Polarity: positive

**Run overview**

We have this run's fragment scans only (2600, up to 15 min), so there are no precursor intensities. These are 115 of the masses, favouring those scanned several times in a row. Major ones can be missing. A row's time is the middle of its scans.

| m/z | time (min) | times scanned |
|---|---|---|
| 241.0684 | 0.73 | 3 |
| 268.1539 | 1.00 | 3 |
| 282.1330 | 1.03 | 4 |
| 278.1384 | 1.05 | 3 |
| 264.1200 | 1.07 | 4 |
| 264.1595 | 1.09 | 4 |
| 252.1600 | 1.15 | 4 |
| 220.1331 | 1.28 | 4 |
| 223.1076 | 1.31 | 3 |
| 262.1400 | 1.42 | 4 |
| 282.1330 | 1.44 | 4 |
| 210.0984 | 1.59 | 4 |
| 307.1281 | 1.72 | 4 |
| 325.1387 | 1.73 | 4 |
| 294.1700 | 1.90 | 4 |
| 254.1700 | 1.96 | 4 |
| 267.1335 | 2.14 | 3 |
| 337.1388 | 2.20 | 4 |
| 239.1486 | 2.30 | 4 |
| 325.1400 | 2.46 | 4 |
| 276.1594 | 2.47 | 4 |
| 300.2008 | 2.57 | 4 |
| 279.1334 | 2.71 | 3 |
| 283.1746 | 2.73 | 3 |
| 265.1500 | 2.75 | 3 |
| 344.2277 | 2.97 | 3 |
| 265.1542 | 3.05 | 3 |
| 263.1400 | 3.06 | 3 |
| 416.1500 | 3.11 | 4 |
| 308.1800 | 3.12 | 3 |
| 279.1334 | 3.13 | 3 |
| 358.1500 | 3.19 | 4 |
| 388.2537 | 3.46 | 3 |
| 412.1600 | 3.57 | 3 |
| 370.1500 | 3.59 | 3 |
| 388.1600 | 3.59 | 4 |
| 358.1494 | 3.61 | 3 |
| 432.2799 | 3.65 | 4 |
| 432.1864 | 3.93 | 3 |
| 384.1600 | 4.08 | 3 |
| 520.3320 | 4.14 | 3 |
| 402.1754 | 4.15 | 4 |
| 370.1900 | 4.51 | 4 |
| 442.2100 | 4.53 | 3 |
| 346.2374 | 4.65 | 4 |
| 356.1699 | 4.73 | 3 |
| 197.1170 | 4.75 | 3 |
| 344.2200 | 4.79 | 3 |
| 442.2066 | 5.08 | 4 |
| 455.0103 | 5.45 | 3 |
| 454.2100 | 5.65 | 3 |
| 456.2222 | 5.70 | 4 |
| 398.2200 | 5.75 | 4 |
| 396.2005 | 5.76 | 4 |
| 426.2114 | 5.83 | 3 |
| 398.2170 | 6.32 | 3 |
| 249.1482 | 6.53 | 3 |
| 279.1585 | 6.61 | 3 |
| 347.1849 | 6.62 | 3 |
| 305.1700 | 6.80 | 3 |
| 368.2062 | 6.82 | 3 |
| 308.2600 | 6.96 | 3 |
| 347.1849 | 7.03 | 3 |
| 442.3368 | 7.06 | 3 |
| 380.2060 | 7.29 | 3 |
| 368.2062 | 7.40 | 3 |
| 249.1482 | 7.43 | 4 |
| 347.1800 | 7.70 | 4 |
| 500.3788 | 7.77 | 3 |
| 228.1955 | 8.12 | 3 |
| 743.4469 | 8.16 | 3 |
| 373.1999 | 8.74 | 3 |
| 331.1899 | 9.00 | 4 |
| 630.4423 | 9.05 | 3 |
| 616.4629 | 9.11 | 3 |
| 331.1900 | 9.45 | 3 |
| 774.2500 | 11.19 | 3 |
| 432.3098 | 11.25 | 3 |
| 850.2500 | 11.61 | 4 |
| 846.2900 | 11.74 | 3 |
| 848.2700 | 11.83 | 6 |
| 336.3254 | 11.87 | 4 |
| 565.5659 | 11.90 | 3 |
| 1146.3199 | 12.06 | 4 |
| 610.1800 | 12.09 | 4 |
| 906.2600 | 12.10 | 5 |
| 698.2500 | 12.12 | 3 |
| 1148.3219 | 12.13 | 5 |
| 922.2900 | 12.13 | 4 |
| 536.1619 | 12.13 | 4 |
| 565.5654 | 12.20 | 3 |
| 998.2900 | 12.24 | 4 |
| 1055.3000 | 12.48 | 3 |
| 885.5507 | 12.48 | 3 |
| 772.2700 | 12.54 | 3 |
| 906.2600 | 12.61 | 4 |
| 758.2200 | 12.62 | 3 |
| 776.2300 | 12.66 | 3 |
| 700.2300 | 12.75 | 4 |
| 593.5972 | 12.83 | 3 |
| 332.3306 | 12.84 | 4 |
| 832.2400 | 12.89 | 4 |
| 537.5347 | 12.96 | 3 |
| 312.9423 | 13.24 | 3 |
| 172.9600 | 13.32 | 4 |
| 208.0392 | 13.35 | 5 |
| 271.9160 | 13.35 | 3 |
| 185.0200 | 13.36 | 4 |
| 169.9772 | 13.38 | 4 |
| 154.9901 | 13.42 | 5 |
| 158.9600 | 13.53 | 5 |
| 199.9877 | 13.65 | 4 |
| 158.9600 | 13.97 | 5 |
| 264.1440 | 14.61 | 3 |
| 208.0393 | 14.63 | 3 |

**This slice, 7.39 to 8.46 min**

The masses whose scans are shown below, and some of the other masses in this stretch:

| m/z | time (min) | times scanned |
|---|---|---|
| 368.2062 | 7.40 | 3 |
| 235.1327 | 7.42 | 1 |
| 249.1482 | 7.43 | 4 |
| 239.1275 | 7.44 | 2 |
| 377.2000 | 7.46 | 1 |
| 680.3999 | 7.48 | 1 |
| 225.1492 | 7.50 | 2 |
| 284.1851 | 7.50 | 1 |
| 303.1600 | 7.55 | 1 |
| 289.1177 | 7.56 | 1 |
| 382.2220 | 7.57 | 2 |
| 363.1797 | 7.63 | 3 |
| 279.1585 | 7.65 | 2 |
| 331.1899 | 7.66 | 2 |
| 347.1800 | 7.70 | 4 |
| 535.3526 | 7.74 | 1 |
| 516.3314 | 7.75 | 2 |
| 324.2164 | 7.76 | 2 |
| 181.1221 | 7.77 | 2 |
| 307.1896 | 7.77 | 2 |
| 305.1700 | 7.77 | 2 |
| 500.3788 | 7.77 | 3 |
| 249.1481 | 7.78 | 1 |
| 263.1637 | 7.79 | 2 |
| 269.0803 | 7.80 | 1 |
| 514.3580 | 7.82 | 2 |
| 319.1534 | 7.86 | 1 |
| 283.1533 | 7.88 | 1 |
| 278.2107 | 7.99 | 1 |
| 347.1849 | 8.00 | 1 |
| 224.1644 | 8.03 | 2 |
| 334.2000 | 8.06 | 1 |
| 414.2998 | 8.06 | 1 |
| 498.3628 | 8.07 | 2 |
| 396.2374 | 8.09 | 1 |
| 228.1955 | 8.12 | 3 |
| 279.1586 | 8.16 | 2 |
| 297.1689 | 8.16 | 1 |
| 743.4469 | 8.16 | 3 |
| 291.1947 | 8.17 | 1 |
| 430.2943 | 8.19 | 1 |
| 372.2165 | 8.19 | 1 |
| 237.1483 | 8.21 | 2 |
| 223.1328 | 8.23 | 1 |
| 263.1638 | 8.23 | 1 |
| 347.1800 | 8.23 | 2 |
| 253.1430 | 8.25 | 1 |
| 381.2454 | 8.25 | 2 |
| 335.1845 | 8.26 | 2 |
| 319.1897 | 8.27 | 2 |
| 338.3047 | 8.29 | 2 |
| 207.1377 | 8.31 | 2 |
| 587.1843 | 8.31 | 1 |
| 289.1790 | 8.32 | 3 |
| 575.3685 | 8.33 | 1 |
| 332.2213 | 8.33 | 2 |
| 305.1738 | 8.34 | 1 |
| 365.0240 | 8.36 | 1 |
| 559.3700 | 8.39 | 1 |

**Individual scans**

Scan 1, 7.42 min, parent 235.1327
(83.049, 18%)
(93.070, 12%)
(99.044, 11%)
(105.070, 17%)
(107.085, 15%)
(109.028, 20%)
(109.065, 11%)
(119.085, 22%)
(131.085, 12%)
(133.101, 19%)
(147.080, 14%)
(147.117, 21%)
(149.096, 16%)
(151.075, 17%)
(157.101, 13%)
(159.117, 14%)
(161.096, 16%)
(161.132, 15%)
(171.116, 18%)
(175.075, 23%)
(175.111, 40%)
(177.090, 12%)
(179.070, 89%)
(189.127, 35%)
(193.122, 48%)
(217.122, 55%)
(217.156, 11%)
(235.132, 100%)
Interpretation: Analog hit: Terrecyclic Acid | C=C1C(=O)CC2C3CCC(C(=O)O)C12CC3(C)C | [M+H]+ | delta -14.0157 | -CH2. Likely C14H18O3, observed as [M+H]+. The link is tentative.
Peak formulas, by exact mass:
- m/z 93.070 C7H9+
- m/z 105.070 C8H9+
- m/z 107.085 C8H11+
- m/z 109.065 C7H9O+
- m/z 119.085 C9H11+
- m/z 131.085 C10H11+
- m/z 133.101 C10H13+
- m/z 147.080 C10H11O+ (loss of C4H8O2)
- m/z 147.117 C11H15+ (loss of C3H4O3)
- m/z 151.075 C9H11O2+ (loss of C5H8O)
- m/z 157.101 C12H13+ (loss of C2H6O3)
- m/z 159.117 C12H15+ (loss of C2H4O3)
- m/z 161.096 C11H13O+ (loss of C3H6O2)
- m/z 161.132 C12H17+ (loss of C2H2O3)
- m/z 171.116 C13H15+ (loss of CH2O2 + H2O)
- m/z 175.075 C11H11O2+ (loss of C3H8O)
- m/z 175.111 C12H15O+ (loss of C2H4O2)
- m/z 177.090 C11H13O2+ (loss of C3H6O)
- m/z 179.070 C10H11O3+ (loss of C4H8)
- m/z 189.127 C13H17O+ (loss of CH2O2)
- m/z 193.122 C12H17O2+ (loss of C2H2O)
- m/z 217.122 C14H17O2+ (loss of H2O)
- m/z 235.132 C14H19O3+ precursor

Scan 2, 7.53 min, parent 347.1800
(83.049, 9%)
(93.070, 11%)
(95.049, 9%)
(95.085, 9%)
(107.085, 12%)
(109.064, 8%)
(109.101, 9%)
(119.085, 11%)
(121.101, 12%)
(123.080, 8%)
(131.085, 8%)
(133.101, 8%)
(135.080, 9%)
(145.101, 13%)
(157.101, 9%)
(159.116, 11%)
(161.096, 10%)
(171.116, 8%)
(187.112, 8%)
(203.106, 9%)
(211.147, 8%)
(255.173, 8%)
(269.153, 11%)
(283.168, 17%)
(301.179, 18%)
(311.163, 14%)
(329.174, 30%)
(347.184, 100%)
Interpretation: Low-mass fragments fit 171.116 C13H15+, 159.116 C12H15+, 157.101 C12H13+, 145.101 C11H13+, 135.080 C9H11O+, 133.101 C10H13+, 131.085 C10H11+, 123.080 C8H11O+, 121.101 C9H13+, 119.085 C9H11+, 109.101 C8H13+, 109.064 C7H9O+, 107.085 C8H11+, 95.085 C7H11+, 95.049 C6H7O+, 93.070 C7H9+, 83.049 C5H7O+. No confident formula. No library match.

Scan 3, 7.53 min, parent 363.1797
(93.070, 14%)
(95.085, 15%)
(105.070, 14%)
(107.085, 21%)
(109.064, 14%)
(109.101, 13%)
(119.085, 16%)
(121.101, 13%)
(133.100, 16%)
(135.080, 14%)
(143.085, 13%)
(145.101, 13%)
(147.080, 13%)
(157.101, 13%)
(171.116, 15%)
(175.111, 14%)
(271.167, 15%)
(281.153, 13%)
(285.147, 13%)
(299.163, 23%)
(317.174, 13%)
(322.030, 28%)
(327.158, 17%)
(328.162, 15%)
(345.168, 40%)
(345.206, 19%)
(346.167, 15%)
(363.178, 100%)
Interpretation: Likely formula C20H26O6 ([M+H]+, ion C20H27O6+).
Peak formulas, by exact mass:
- m/z 93.070 C7H9+
- m/z 95.085 C7H11+
- m/z 105.070 C8H9+
- m/z 107.085 C8H11+
- m/z 109.064 C7H9O+
- m/z 109.101 C8H13+
- m/z 119.085 C9H11+
- m/z 121.101 C9H13+
- m/z 133.100 C10H13+
- m/z 135.080 C9H11O+
- m/z 143.085 C11H11+
- m/z 145.101 C11H13+
- m/z 147.080 C10H11O+
- m/z 157.101 C12H13+
- m/z 171.116 C13H15+
- m/z 175.111 C12H15O+
- m/z 281.153 C19H21O2+
- m/z 285.147 C18H21O3+ (loss of C2H6O3)
- m/z 299.163 C19H23O3+ (loss of CH2O2 + H2O)
- m/z 317.174 C19H25O4+ (loss of CH2O2)
- m/z 327.158 C20H23O4+ (loss of 2 H2O)
- m/z 345.168 C20H25O5+ (loss of H2O)
- m/z 363.178 C20H27O6+ precursor

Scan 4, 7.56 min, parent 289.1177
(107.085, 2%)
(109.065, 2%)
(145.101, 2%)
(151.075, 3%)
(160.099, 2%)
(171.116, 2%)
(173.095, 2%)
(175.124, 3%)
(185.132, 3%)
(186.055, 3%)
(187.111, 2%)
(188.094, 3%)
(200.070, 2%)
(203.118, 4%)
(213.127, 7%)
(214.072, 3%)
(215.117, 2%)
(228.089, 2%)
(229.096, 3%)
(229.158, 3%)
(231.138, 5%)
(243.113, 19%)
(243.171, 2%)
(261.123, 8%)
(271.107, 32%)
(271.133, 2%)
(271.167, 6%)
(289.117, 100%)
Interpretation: Likely formula C15H16N2O4 ([M+H]+, ion C15H17N2O4+).
Peak formulas, by exact mass:
- m/z 107.085 C8H11+
- m/z 109.065 C7H9O+
- m/z 145.101 C11H13+
- m/z 151.075 C9H11O2+
- m/z 171.116 C13H15+
- m/z 173.095 C12H13O+
- m/z 185.132 C14H17+
- m/z 186.055 C11H8NO2+
- m/z 187.111 C13H15O+
- m/z 188.094 C11H12N2O+•
- m/z 200.070 C12H10NO2+ (loss of C3H7NO2)
- m/z 203.118 C12H15N2O+ (loss of C3H2O3)
- m/z 215.117 C13H15N2O+ (loss of C2H2O3)
- m/z 229.096 C13H13N2O2+ (loss of C2H4O2)
- m/z 243.113 C14H15N2O2+ (loss of CH2O2)
- m/z 261.123 C14H17N2O3+ (loss of CO)
- m/z 271.107 C15H15N2O3+ (loss of H2O)
- m/z 289.117 C15H17N2O4+ precursor

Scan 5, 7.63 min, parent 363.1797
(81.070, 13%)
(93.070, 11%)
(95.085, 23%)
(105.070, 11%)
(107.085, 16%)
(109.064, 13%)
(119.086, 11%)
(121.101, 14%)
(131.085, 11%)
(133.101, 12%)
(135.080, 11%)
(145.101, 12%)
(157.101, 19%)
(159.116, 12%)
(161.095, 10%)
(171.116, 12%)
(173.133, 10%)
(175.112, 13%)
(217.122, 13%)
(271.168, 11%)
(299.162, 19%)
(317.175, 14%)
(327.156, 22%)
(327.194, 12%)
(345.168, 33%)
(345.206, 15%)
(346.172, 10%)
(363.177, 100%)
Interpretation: Mass differences fit H2O to 345.168, CH2O2 to 317.175, CH2O2 + H2O to 299.162, C6H10O4 to 217.122. Low-mass fragments fit 173.133 C13H17+, 171.116 C13H15+, 159.116 C12H15+, 157.101 C12H13+, 145.101 C11H13+, 135.080 C9H11O+, 133.101 C10H13+, 131.085 C10H11+, 121.101 C9H13+, 119.086 C9H11+, 109.064 C7H9O+, 107.085 C8H11+, 105.070 C8H9+, 95.085 C7H11+, 93.070 C7H9+, 81.070 C6H9+. No confident formula. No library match.

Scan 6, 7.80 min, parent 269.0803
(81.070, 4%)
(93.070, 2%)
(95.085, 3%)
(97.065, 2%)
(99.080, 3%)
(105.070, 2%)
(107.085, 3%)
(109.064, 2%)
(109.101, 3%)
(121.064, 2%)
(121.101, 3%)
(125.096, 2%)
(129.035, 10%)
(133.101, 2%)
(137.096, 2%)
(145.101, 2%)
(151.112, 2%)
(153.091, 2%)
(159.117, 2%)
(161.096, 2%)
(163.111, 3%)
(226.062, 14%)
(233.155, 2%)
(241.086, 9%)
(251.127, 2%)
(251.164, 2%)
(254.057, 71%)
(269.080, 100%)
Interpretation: The ion is C16H13O4+.
Peak formulas, by exact mass:
- m/z 226.062 C14H10O3+•
- m/z 241.086 C15H13O3+ (loss of CO)
- m/z 254.057 C15H10O4+•
- m/z 269.080 C16H13O4+ precursor

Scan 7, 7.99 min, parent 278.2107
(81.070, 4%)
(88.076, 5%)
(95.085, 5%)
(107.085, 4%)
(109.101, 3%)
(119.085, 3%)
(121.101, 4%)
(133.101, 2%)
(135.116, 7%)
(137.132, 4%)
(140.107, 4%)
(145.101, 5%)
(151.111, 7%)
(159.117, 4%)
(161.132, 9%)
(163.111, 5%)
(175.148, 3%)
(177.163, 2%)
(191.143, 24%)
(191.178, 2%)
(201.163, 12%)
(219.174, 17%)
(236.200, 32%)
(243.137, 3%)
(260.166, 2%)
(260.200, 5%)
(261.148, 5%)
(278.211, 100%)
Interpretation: Likely formula C17H27NO2 ([M+H]+, ion C17H28NO2+).
Peak formulas, by exact mass:
- m/z 81.070 C6H9+
- m/z 88.076 C4H10NO+
- m/z 95.085 C7H11+
- m/z 107.085 C8H11+
- m/z 109.101 C8H13+
- m/z 119.085 C9H11+
- m/z 121.101 C9H13+
- m/z 133.101 C10H13+
- m/z 135.116 C10H15+
- m/z 137.132 C10H17+
- m/z 140.107 C8H14NO+
- m/z 145.101 C11H13+
- m/z 151.111 C10H15O+
- m/z 159.117 C12H15+
- m/z 161.132 C12H17+
- m/z 163.111 C11H15O+
- m/z 175.148 C13H19+
- m/z 177.163 C13H21+
- m/z 191.143 C13H19O+ (loss of C4H9NO)
- m/z 191.178 C14H23+ (loss of C3H5NO2)
- m/z 201.163 C15H21+ (loss of C2H7NO2)
- m/z 219.174 C15H23O+ (loss of C2H5NO)
- m/z 236.200 C15H26NO+ (loss of C2H2O)
- m/z 260.200 C17H26NO+ (loss of H2O)
- m/z 278.211 C17H28NO2+ precursor

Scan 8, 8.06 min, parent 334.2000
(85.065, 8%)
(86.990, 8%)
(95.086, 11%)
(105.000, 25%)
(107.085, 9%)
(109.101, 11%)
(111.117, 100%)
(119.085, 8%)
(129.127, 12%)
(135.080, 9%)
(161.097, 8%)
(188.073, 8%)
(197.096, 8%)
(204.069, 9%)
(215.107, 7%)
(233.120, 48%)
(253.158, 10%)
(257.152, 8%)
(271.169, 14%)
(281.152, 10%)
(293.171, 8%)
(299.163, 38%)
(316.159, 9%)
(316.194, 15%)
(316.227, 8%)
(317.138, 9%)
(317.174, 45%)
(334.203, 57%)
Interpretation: Mass differences fit NH3 to 317.174, H2O + NH3 to 299.163. Candidate ion formulas, none certain: C19H28NO4+, score 0.58. If right, neutral C19H24O4, [M+NH4]+. Under C19H28NO4+: assigned ions: 317.174 C19H25O4+, 299.163 C19H23O3+, 281.152 C19H21O2+, 271.169 C18H23O2+, 257.152 C17H21O2+, 253.158 C18H21O+, 215.107 C14H15O2+, 135.080 C9H11O+, 129.127 C8H17O+, 119.085 C9H11+, 111.117 C8H15+, 109.101 C8H13+, 107.085 C8H11+, 95.086 C7H11+, 85.065 C5H9O+. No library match.

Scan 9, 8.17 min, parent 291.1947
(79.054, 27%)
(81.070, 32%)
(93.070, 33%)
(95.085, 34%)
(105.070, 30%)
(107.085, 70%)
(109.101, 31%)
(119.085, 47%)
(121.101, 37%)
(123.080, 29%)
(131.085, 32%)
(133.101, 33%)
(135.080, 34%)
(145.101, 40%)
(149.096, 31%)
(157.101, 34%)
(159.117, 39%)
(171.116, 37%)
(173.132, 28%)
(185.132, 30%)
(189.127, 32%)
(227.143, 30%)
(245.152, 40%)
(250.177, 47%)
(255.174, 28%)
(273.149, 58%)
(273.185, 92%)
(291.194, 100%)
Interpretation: The ion is C18H27O3+.
Peak formulas, by exact mass:
- m/z 79.054 C6H7+
- m/z 81.070 C6H9+
- m/z 93.070 C7H9+
- m/z 95.085 C7H11+
- m/z 105.070 C8H9+
- m/z 107.085 C8H11+
- m/z 109.101 C8H13+
- m/z 119.085 C9H11+
- m/z 121.101 C9H13+
- m/z 123.080 C8H11O+
- m/z 131.085 C10H11+
- m/z 133.101 C10H13+
- m/z 135.080 C9H11O+
- m/z 145.101 C11H13+
- m/z 149.096 C10H13O+
- m/z 157.101 C12H13+
- m/z 159.117 C12H15+
- m/z 171.116 C13H15+
- m/z 173.132 C13H17+
- m/z 185.132 C14H17+
- m/z 189.127 C13H17O+
- m/z 227.143 C16H19O+
- m/z 245.152 C16H21O2+ (loss of C2H6O)
- m/z 255.174 C18H23O+ (loss of 2 H2O)
- m/z 273.185 C18H25O2+ (loss of H2O)
- m/z 291.194 C18H27O3+ precursor

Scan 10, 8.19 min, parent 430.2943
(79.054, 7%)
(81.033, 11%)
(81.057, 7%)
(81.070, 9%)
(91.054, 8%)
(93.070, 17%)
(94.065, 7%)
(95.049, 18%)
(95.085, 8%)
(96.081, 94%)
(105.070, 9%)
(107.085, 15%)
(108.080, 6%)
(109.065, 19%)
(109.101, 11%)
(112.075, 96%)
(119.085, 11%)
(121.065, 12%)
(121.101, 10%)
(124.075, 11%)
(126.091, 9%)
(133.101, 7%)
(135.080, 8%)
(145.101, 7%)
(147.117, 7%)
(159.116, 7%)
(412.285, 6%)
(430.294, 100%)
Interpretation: The ion is C26H40NO4+.
Peak formulas, by exact mass:
- m/z 79.054 C6H7+
- m/z 81.033 C5H5O+
- m/z 81.070 C6H9+
- m/z 91.054 C7H7+
- m/z 93.070 C7H9+
- m/z 94.065 C6H8N+
- m/z 95.049 C6H7O+
- m/z 95.085 C7H11+
- m/z 96.081 C6H10N+
- m/z 105.070 C8H9+
- m/z 107.085 C8H11+
- m/z 108.080 C7H10N+
- m/z 109.065 C7H9O+
- m/z 109.101 C8H13+
- m/z 112.075 C6H10NO+
- m/z 119.085 C9H11+
- m/z 121.065 C8H9O+
- m/z 121.101 C9H13+
- m/z 124.075 C7H10NO+
- m/z 126.091 C7H12NO+
- m/z 133.101 C10H13+
- m/z 135.080 C9H11O+
- m/z 145.101 C11H13+
- m/z 147.117 C11H15+
- m/z 159.116 C12H15+
- m/z 412.285 C26H38NO3+ (loss of H2O)
- m/z 430.294 C26H40NO4+ precursor

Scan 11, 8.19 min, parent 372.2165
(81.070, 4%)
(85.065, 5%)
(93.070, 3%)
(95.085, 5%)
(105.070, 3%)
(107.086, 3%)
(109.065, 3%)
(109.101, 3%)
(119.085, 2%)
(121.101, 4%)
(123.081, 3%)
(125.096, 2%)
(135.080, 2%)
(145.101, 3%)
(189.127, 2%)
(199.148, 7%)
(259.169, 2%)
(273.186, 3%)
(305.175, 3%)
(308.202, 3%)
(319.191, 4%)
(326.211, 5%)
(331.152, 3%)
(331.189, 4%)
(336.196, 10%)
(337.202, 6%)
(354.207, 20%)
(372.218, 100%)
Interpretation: The ion is C22H30NO4+.
Peak formulas, by exact mass:
- m/z 81.070 C6H9+
- m/z 85.065 C5H9O+
- m/z 93.070 C7H9+
- m/z 95.085 C7H11+
- m/z 105.070 C8H9+
- m/z 107.086 C8H11+
- m/z 109.065 C7H9O+
- m/z 109.101 C8H13+
- m/z 119.085 C9H11+
- m/z 121.101 C9H13+
- m/z 123.081 C8H11O+
- m/z 125.096 C8H13O+
- m/z 135.080 C9H11O+
- m/z 145.101 C11H13+
- m/z 189.127 C13H17O+
- m/z 199.148 C15H19+
- m/z 259.169 C17H23O2+
- m/z 319.191 C22H25NO+•
- m/z 326.211 C21H28NO2+ (loss of CH2O2)
- m/z 331.189 C20H27O4+ (loss of C2H3N)
- m/z 336.196 C22H26NO2+ (loss of 2 H2O)
- m/z 337.202 C22H27NO2+•
- m/z 354.207 C22H28NO3+ (loss of H2O)
- m/z 372.218 C22H30NO4+ precursor

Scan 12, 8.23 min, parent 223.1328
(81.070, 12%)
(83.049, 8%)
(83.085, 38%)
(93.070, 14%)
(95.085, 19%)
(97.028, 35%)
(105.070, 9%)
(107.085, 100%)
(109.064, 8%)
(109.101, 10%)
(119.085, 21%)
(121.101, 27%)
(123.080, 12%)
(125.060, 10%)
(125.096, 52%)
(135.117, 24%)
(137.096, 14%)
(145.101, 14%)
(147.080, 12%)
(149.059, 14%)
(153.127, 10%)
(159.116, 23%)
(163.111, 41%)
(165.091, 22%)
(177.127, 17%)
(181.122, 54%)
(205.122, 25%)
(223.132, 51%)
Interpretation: Level 3: related to the [M+H-H2O]+ ion of 2-(6-hydroxy-6-methyloctyl)-2H-furan-5-one, CCC(C)(O)CCCCCC1C=CC(=O)O1, with +O -H2 (+13.9793 Da). That gives C13H19O3+. The scaffold is a hypothesis.
Peak formulas, by exact mass:
- m/z 81.070 C6H9+
- m/z 83.049 C5H7O+
- m/z 83.085 C6H11+
- m/z 93.070 C7H9+
- m/z 95.085 C7H11+
- m/z 97.028 C5H5O2+
- m/z 105.070 C8H9+
- m/z 107.085 C8H11+
- m/z 109.064 C7H9O+
- m/z 109.101 C8H13+
- m/z 119.085 C9H11+
- m/z 121.101 C9H13+
- m/z 123.080 C8H11O+
- m/z 125.060 C7H9O2+ (loss of C6H10O)
- m/z 125.096 C8H13O+ (loss of C5H6O2)
- m/z 135.117 C10H15+ (loss of C3H4O3)
- m/z 137.096 C9H13O+ (loss of C4H6O2)
- m/z 145.101 C11H13+ (loss of C2H6O3)
- m/z 147.080 C10H11O+ (loss of C3H8O2)
- m/z 149.059 C9H9O2+ (loss of C4H10O)
- m/z 163.111 C11H15O+ (loss of C2H4O2)
- m/z 177.127 C12H17O+ (loss of CH2O2)
- m/z 205.122 C13H17O2+ (loss of H2O)
- m/z 223.132 C13H19O3+ precursor

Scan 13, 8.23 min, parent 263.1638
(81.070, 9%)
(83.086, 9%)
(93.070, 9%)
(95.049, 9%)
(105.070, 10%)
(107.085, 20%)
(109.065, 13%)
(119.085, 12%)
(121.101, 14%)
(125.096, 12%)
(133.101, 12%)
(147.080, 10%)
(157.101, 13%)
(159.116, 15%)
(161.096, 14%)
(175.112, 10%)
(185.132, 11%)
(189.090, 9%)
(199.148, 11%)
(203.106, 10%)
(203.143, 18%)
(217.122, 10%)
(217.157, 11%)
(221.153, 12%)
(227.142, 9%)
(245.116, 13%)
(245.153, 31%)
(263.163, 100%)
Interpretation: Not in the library, but it fragments like parthenolide (C=C1C(=O)OC2C1CCC(C)=CCCC1(C)OC21) offset by +14.0157 = +CH2. So [M+H]+ of C16H22O3. The scaffold is a hypothesis.
Peak formulas, by exact mass:
- m/z 81.070 C6H9+
- m/z 83.086 C6H11+
- m/z 93.070 C7H9+
- m/z 105.070 C8H9+
- m/z 107.085 C8H11+
- m/z 109.065 C7H9O+
- m/z 119.085 C9H11+
- m/z 121.101 C9H13+
- m/z 133.101 C10H13+
- m/z 147.080 C10H11O+
- m/z 157.101 C12H13+
- m/z 159.116 C12H15+
- m/z 161.096 C11H13O+
- m/z 175.112 C12H15O+ (loss of C4H8O2)
- m/z 185.132 C14H17+ (loss of C2H6O3)
- m/z 189.090 C12H13O2+ (loss of C4H10O)
- m/z 199.148 C15H19+ (loss of CH2O2 + H2O)
- m/z 203.106 C13H15O2+ (loss of C3H8O)
- m/z 203.143 C14H19O+ (loss of C2H4O2)
- m/z 217.122 C14H17O2+ (loss of C2H6O)
- m/z 217.157 C15H21O+ (loss of CH2O2)
- m/z 227.142 C16H19O+ (loss of 2 H2O)
- m/z 245.153 C16H21O2+ (loss of H2O)
- m/z 263.163 C16H23O3+ precursor

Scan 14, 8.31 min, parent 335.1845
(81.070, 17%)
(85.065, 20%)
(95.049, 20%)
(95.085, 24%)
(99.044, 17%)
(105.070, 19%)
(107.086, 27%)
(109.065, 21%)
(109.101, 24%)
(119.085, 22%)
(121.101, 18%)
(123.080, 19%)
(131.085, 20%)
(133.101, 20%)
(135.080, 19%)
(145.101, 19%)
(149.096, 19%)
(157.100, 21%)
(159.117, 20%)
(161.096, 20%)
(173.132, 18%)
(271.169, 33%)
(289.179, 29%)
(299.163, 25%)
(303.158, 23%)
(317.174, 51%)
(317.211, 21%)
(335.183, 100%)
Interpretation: The ion is C19H27O5+.
Peak formulas, by exact mass:
- m/z 81.070 C6H9+
- m/z 85.065 C5H9O+
- m/z 95.049 C6H7O+
- m/z 95.085 C7H11+
- m/z 99.044 C5H7O2+
- m/z 105.070 C8H9+
- m/z 107.086 C8H11+
- m/z 109.065 C7H9O+
- m/z 109.101 C8H13+
- m/z 119.085 C9H11+
- m/z 121.101 C9H13+
- m/z 123.080 C8H11O+
- m/z 131.085 C10H11+
- m/z 133.101 C10H13+
- m/z 135.080 C9H11O+
- m/z 145.101 C11H13+
- m/z 149.096 C10H13O+
- m/z 157.100 C12H13+
- m/z 159.117 C12H15+
- m/z 161.096 C11H13O+
- m/z 173.132 C13H17+
- m/z 271.169 C18H23O2+ (loss of CH2O2 + H2O)
- m/z 289.179 C18H25O3+ (loss of CH2O2)
- m/z 299.163 C19H23O3+ (loss of 2 H2O)
- m/z 303.158 C18H23O4+ (loss of CH4O)
- m/z 317.174 C19H25O4+ (loss of H2O)
- m/z 335.183 C19H27O5+ precursor

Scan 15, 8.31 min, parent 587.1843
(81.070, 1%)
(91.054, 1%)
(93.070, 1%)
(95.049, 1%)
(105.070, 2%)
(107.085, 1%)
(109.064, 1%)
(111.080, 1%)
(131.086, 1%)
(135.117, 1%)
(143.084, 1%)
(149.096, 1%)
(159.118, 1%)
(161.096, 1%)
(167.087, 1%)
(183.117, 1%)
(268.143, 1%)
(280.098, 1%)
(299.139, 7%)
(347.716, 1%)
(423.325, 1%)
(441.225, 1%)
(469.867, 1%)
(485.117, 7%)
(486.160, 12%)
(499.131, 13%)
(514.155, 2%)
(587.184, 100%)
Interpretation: Low-mass fragments fit 149.096 C10H13O+, 135.117 C10H15+, 111.080 C7H11O+, 109.064 C7H9O+, 107.085 C8H11+, 105.070 C8H9+, 95.049 C6H7O+, 93.070 C7H9+, 91.054 C7H7+, 81.070 C6H9+. No confident formula. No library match.

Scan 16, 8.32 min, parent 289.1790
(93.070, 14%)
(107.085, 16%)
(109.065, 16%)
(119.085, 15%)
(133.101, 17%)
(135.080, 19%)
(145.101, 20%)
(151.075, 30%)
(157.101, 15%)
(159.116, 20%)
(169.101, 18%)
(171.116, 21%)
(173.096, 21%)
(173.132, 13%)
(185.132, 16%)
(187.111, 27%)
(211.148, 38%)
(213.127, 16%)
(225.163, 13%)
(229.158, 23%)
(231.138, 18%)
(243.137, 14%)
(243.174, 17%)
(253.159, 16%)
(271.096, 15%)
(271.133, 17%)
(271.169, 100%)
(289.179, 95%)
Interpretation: The ion is C18H25O3+.
Peak formulas, by exact mass:
- m/z 93.070 C7H9+
- m/z 107.085 C8H11+
- m/z 109.065 C7H9O+
- m/z 119.085 C9H11+
- m/z 133.101 C10H13+
- m/z 135.080 C9H11O+
- m/z 145.101 C11H13+
- m/z 151.075 C9H11O2+
- m/z 157.101 C12H13+
- m/z 159.116 C12H15+
- m/z 169.101 C13H13+
- m/z 171.116 C13H15+
- m/z 173.096 C12H13O+
- m/z 173.132 C13H17+
- m/z 185.132 C14H17+
- m/z 187.111 C13H15O+
- m/z 211.148 C16H19+ (loss of C2H6O3)
- m/z 213.127 C15H17O+ (loss of C3H8O2)
- m/z 225.163 C17H21+ (loss of CH2O2 + H2O)
- m/z 229.158 C16H21O+ (loss of C2H4O2)
- m/z 231.138 C15H19O2+ (loss of C3H6O)
- m/z 243.137 C16H19O2+ (loss of C2H6O)
- m/z 243.174 C17H23O+ (loss of CH2O2)
- m/z 253.159 C18H21O+ (loss of 2 H2O)
- m/z 271.169 C18H23O2+ (loss of H2O)
- m/z 289.179 C18H25O3+ precursor

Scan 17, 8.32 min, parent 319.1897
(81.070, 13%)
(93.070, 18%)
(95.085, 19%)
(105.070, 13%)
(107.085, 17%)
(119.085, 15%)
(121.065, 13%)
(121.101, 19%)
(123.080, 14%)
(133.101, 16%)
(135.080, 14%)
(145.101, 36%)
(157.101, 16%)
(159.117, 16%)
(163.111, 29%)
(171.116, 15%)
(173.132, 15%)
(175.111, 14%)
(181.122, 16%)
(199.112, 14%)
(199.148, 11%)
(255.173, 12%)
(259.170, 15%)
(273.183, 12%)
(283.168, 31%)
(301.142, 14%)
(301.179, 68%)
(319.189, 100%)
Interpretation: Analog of parthenolide (C=C1C(=O)OC2C1CCC(C)=CCCC1(C)OC21); mass difference +70.0419, +C4H6O. That gives C19H26O4 ([M+H]+). Treat the relationship as a lead only.
Peak formulas, by exact mass:
- m/z 81.070 C6H9+
- m/z 93.070 C7H9+
- m/z 95.085 C7H11+
- m/z 105.070 C8H9+
- m/z 107.085 C8H11+
- m/z 119.085 C9H11+
- m/z 121.065 C8H9O+
- m/z 121.101 C9H13+
- m/z 123.080 C8H11O+
- m/z 133.101 C10H13+
- m/z 145.101 C11H13+
- m/z 157.101 C12H13+
- m/z 159.117 C12H15+
- m/z 163.111 C11H15O+
- m/z 171.116 C13H15+
- m/z 175.111 C12H15O+
- m/z 199.112 C14H15O+
- m/z 255.173 C18H23O+ (loss of CH2O2 + H2O)
- m/z 259.170 C17H23O2+ (loss of C2H4O2)
- m/z 283.168 C19H23O2+ (loss of 2 H2O)
- m/z 301.179 C19H25O3+ (loss of H2O)
- m/z 319.189 C19H27O4+ precursor

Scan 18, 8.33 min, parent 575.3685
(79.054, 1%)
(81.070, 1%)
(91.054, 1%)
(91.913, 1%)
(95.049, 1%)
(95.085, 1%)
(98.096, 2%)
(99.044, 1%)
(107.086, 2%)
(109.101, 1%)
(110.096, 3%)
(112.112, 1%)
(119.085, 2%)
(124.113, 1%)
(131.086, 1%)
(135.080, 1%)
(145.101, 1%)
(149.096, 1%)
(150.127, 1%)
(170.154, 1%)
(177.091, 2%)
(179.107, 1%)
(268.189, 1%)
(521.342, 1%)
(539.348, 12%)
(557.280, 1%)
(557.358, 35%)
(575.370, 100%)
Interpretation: Likely formula C32H50N2O7 ([M+H]+, ion C32H51N2O7+).
Peak formulas, by exact mass:
- m/z 98.096 C6H12N+
- m/z 107.086 C8H11+
- m/z 110.096 C7H12N+
- m/z 119.085 C9H11+
- m/z 177.091 C11H13O2+
- m/z 539.348 C32H47N2O5+ (loss of 2 H2O)
- m/z 557.358 C32H49N2O6+ (loss of H2O)
- m/z 575.370 C32H51N2O7+ precursor

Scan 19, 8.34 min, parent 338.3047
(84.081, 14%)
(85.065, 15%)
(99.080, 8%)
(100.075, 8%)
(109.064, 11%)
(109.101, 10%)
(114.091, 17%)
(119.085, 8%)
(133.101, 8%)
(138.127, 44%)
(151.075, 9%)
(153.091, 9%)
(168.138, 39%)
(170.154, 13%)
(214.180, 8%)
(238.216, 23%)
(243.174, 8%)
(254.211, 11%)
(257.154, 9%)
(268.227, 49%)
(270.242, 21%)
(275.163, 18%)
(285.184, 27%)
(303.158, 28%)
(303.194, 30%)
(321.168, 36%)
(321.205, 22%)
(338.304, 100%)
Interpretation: The ion is C21H40NO2+.
Peak formulas, by exact mass:
- m/z 84.081 C5H10N+
- m/z 85.065 C5H9O+
- m/z 99.080 C6H11O+
- m/z 100.075 C5H10NO+
- m/z 109.064 C7H9O+
- m/z 109.101 C8H13+
- m/z 114.091 C6H12NO+
- m/z 119.085 C9H11+
- m/z 133.101 C10H13+
- m/z 138.127 C9H16N+
- m/z 151.075 C9H11O2+
- m/z 153.091 C9H13O2+
- m/z 168.138 C10H18NO+
- m/z 170.154 C10H20NO+
- m/z 214.180 C12H24NO2+
- m/z 238.216 C15H28NO+
- m/z 254.211 C15H28NO2+ (loss of C6H12)
- m/z 268.227 C16H30NO2+ (loss of C5H10)
- m/z 270.242 C16H32NO2+ (loss of C5H8)
- m/z 338.304 C21H40NO2+ precursor

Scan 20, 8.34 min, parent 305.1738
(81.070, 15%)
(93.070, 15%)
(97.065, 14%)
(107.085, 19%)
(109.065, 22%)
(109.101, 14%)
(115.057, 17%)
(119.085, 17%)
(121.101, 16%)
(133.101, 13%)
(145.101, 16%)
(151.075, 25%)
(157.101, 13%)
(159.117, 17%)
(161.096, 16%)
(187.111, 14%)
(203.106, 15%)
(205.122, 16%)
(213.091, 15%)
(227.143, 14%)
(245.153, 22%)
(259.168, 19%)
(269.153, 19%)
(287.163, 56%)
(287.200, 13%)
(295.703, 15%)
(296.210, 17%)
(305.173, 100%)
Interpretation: The ion is C18H25O4+.
Peak formulas, by exact mass:
- m/z 81.070 C6H9+
- m/z 93.070 C7H9+
- m/z 97.065 C6H9O+
- m/z 107.085 C8H11+
- m/z 109.065 C7H9O+
- m/z 109.101 C8H13+
- m/z 119.085 C9H11+
- m/z 121.101 C9H13+
- m/z 133.101 C10H13+
- m/z 145.101 C11H13+
- m/z 151.075 C9H11O2+
- m/z 157.101 C12H13+
- m/z 159.117 C12H15+
- m/z 161.096 C11H13O+
- m/z 187.111 C13H15O+
- m/z 203.106 C13H15O2+
- m/z 205.122 C13H17O2+
- m/z 227.143 C16H19O+ (loss of C2H6O3)
- m/z 245.153 C16H21O2+ (loss of C2H4O2)
- m/z 259.168 C17H23O2+ (loss of CH2O2)
- m/z 269.153 C18H21O2+ (loss of 2 H2O)
- m/z 287.163 C18H23O3+ (loss of H2O)
- m/z 305.173 C18H25O4+ precursor

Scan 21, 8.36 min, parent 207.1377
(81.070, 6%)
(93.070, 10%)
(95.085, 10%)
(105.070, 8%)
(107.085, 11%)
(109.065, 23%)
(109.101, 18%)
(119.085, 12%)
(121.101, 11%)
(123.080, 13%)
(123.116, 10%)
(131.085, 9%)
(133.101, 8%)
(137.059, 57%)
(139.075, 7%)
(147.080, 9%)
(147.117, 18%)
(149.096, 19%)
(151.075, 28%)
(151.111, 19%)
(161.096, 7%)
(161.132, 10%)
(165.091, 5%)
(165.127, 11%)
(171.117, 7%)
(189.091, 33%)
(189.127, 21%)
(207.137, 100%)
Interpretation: The ion is C13H19O2+.
Peak formulas, by exact mass:
- m/z 81.070 C6H9+
- m/z 93.070 C7H9+
- m/z 95.085 C7H11+
- m/z 105.070 C8H9+
- m/z 107.085 C8H11+
- m/z 109.065 C7H9O+ (loss of C6H10O)
- m/z 109.101 C8H13+ (loss of C5H6O2)
- m/z 119.085 C9H11+ (loss of C4H8O2)
- m/z 121.101 C9H13+ (loss of C4H6O2)
- m/z 123.080 C8H11O+ (loss of C5H8O)
- m/z 123.116 C9H15+ (loss of C4H4O2)
- m/z 131.085 C10H11+ (loss of C3H8O2)
- m/z 133.101 C10H13+ (loss of C3H6O2)
- m/z 137.059 C8H9O2+ (loss of C5H10)
- m/z 139.075 C8H11O2+ (loss of C5H8)
- m/z 147.080 C10H11O+ (loss of C3H8O)
- m/z 147.117 C11H15+ (loss of C2H4O2)
- m/z 149.096 C10H13O+ (loss of C3H6O)
- m/z 151.075 C9H11O2+ (loss of C4H8)
- m/z 151.111 C10H15O+ (loss of C3H4O)
- m/z 161.096 C11H13O+ (loss of C2H6O)
- m/z 161.132 C12H17+ (loss of CH2O2)
- m/z 165.091 C10H13O2+ (loss of C3H6)
- m/z 165.127 C11H17O+ (loss of C2H2O)
- m/z 171.117 C13H15+ (loss of 2 H2O)
- m/z 189.127 C13H17O+ (loss of H2O)
- m/z 207.137 C13H19O2+ precursor

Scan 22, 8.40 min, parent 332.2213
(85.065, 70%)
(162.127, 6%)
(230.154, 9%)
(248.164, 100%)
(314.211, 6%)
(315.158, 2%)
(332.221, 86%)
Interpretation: The ion is C20H30NO3+.
Peak formulas, by exact mass:
- m/z 85.065 C5H9O+
- m/z 162.127 C11H16N+
- m/z 230.154 C15H20NO+
- m/z 248.164 C15H22NO2+ (loss of C5H8O)
- m/z 314.211 C20H28NO2+ (loss of H2O)
- m/z 332.221 C20H30NO3+ precursor

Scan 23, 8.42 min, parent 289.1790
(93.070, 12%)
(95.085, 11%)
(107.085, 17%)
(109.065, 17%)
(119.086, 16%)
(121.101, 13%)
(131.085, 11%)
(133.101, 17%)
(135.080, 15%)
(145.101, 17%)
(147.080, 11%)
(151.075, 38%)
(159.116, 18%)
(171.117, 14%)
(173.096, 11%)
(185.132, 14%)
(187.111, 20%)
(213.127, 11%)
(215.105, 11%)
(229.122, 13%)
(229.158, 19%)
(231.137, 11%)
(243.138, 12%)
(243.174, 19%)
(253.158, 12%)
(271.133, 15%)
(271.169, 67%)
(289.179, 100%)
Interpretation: The ion is C18H25O3+.
Peak formulas, by exact mass:
- m/z 93.070 C7H9+
- m/z 95.085 C7H11+
- m/z 107.085 C8H11+
- m/z 109.065 C7H9O+
- m/z 119.086 C9H11+
- m/z 121.101 C9H13+
- m/z 131.085 C10H11+
- m/z 133.101 C10H13+
- m/z 135.080 C9H11O+
- m/z 145.101 C11H13+
- m/z 147.080 C10H11O+
- m/z 151.075 C9H11O2+
- m/z 159.116 C12H15+
- m/z 171.117 C13H15+
- m/z 173.096 C12H13O+
- m/z 185.132 C14H17+
- m/z 187.111 C13H15O+
- m/z 213.127 C15H17O+ (loss of C3H8O2)
- m/z 229.122 C15H17O2+ (loss of C3H8O)
- m/z 229.158 C16H21O+ (loss of C2H4O2)
- m/z 231.137 C15H19O2+ (loss of C3H6O)
- m/z 243.138 C16H19O2+ (loss of C2H6O)
- m/z 243.174 C17H23O+ (loss of CH2O2)
- m/z 253.158 C18H21O+ (loss of 2 H2O)
- m/z 271.169 C18H23O2+ (loss of H2O)
- m/z 289.179 C18H25O3+ precursor

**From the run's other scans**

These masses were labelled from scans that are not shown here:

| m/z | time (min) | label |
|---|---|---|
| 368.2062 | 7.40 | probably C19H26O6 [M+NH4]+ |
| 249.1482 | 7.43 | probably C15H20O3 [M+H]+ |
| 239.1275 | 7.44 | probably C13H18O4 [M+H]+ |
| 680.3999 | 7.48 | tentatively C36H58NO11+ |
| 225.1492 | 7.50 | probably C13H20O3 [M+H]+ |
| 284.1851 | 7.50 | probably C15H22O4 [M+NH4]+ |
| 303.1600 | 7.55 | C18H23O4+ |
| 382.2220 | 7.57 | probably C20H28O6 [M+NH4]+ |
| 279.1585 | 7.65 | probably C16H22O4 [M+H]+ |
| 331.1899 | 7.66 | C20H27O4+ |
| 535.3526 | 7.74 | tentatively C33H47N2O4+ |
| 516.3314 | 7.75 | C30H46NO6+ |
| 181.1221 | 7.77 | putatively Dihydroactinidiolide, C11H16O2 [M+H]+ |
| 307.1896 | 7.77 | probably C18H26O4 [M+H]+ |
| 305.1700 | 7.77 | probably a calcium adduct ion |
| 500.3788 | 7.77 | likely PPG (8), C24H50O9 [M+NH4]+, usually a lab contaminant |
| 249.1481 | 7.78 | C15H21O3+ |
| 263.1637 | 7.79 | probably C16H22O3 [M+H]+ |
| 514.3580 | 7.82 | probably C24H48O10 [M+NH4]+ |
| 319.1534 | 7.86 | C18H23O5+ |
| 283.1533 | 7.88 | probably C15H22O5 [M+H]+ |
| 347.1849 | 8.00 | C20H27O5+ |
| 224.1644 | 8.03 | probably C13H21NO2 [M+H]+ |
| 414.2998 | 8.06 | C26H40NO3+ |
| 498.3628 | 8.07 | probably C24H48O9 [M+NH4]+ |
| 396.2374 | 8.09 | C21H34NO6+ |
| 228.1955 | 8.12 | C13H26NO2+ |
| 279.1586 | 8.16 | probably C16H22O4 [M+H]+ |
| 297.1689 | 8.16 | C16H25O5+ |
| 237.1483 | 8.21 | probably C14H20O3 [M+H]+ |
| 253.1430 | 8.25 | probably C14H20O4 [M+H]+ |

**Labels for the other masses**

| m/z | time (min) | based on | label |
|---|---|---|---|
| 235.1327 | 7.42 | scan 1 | probably C14H18O3 [M+H]+ |
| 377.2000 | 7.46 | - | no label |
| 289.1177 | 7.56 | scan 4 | probably C15H16N2O4 [M+H]+ |
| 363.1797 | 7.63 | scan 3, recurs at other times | probably C20H26O6 [M+H]+ (perhaps background, or a peak's tail) |
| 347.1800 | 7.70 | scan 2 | no label |
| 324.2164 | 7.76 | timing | probably [M+NH4]+ of the molecule that gives 307.1896 (C18H26O4) |
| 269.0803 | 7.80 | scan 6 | C16H13O4+ |
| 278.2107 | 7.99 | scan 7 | probably C17H27NO2 [M+H]+ |
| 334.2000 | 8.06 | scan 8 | no label |
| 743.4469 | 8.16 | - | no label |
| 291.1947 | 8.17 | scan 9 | C18H27O3+ |
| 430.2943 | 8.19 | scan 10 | C26H40NO4+ |
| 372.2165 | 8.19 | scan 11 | C22H30NO4+ |
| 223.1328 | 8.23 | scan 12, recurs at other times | C13H19O3+ (perhaps background, or a peak's tail) |
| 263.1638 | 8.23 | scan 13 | probably C16H22O3 [M+H]+ |
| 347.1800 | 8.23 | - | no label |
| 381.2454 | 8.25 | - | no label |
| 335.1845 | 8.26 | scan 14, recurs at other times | C19H27O5+ (perhaps background, or a peak's tail) |
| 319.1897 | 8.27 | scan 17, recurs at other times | probably C19H26O4 [M+H]+ (perhaps background, or a peak's tail) |
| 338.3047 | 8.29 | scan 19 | C21H40NO2+ |
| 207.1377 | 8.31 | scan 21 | C13H19O2+ |
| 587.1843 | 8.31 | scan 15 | no label |
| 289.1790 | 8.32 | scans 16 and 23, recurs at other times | C18H25O3+ (perhaps background, or a peak's tail) |
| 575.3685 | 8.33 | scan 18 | probably C32H50N2O7 [M+H]+ |
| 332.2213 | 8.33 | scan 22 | C20H30NO3+ |
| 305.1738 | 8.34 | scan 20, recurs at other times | C18H25O4+ (perhaps background, or a peak's tail) |
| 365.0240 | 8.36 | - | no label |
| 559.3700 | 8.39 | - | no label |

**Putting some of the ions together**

- At 7.77 min, 2 masses probably come from one molecule, C18H26O4: 307.1896 [M+H]+ and 324.2164 [M+NH4]+.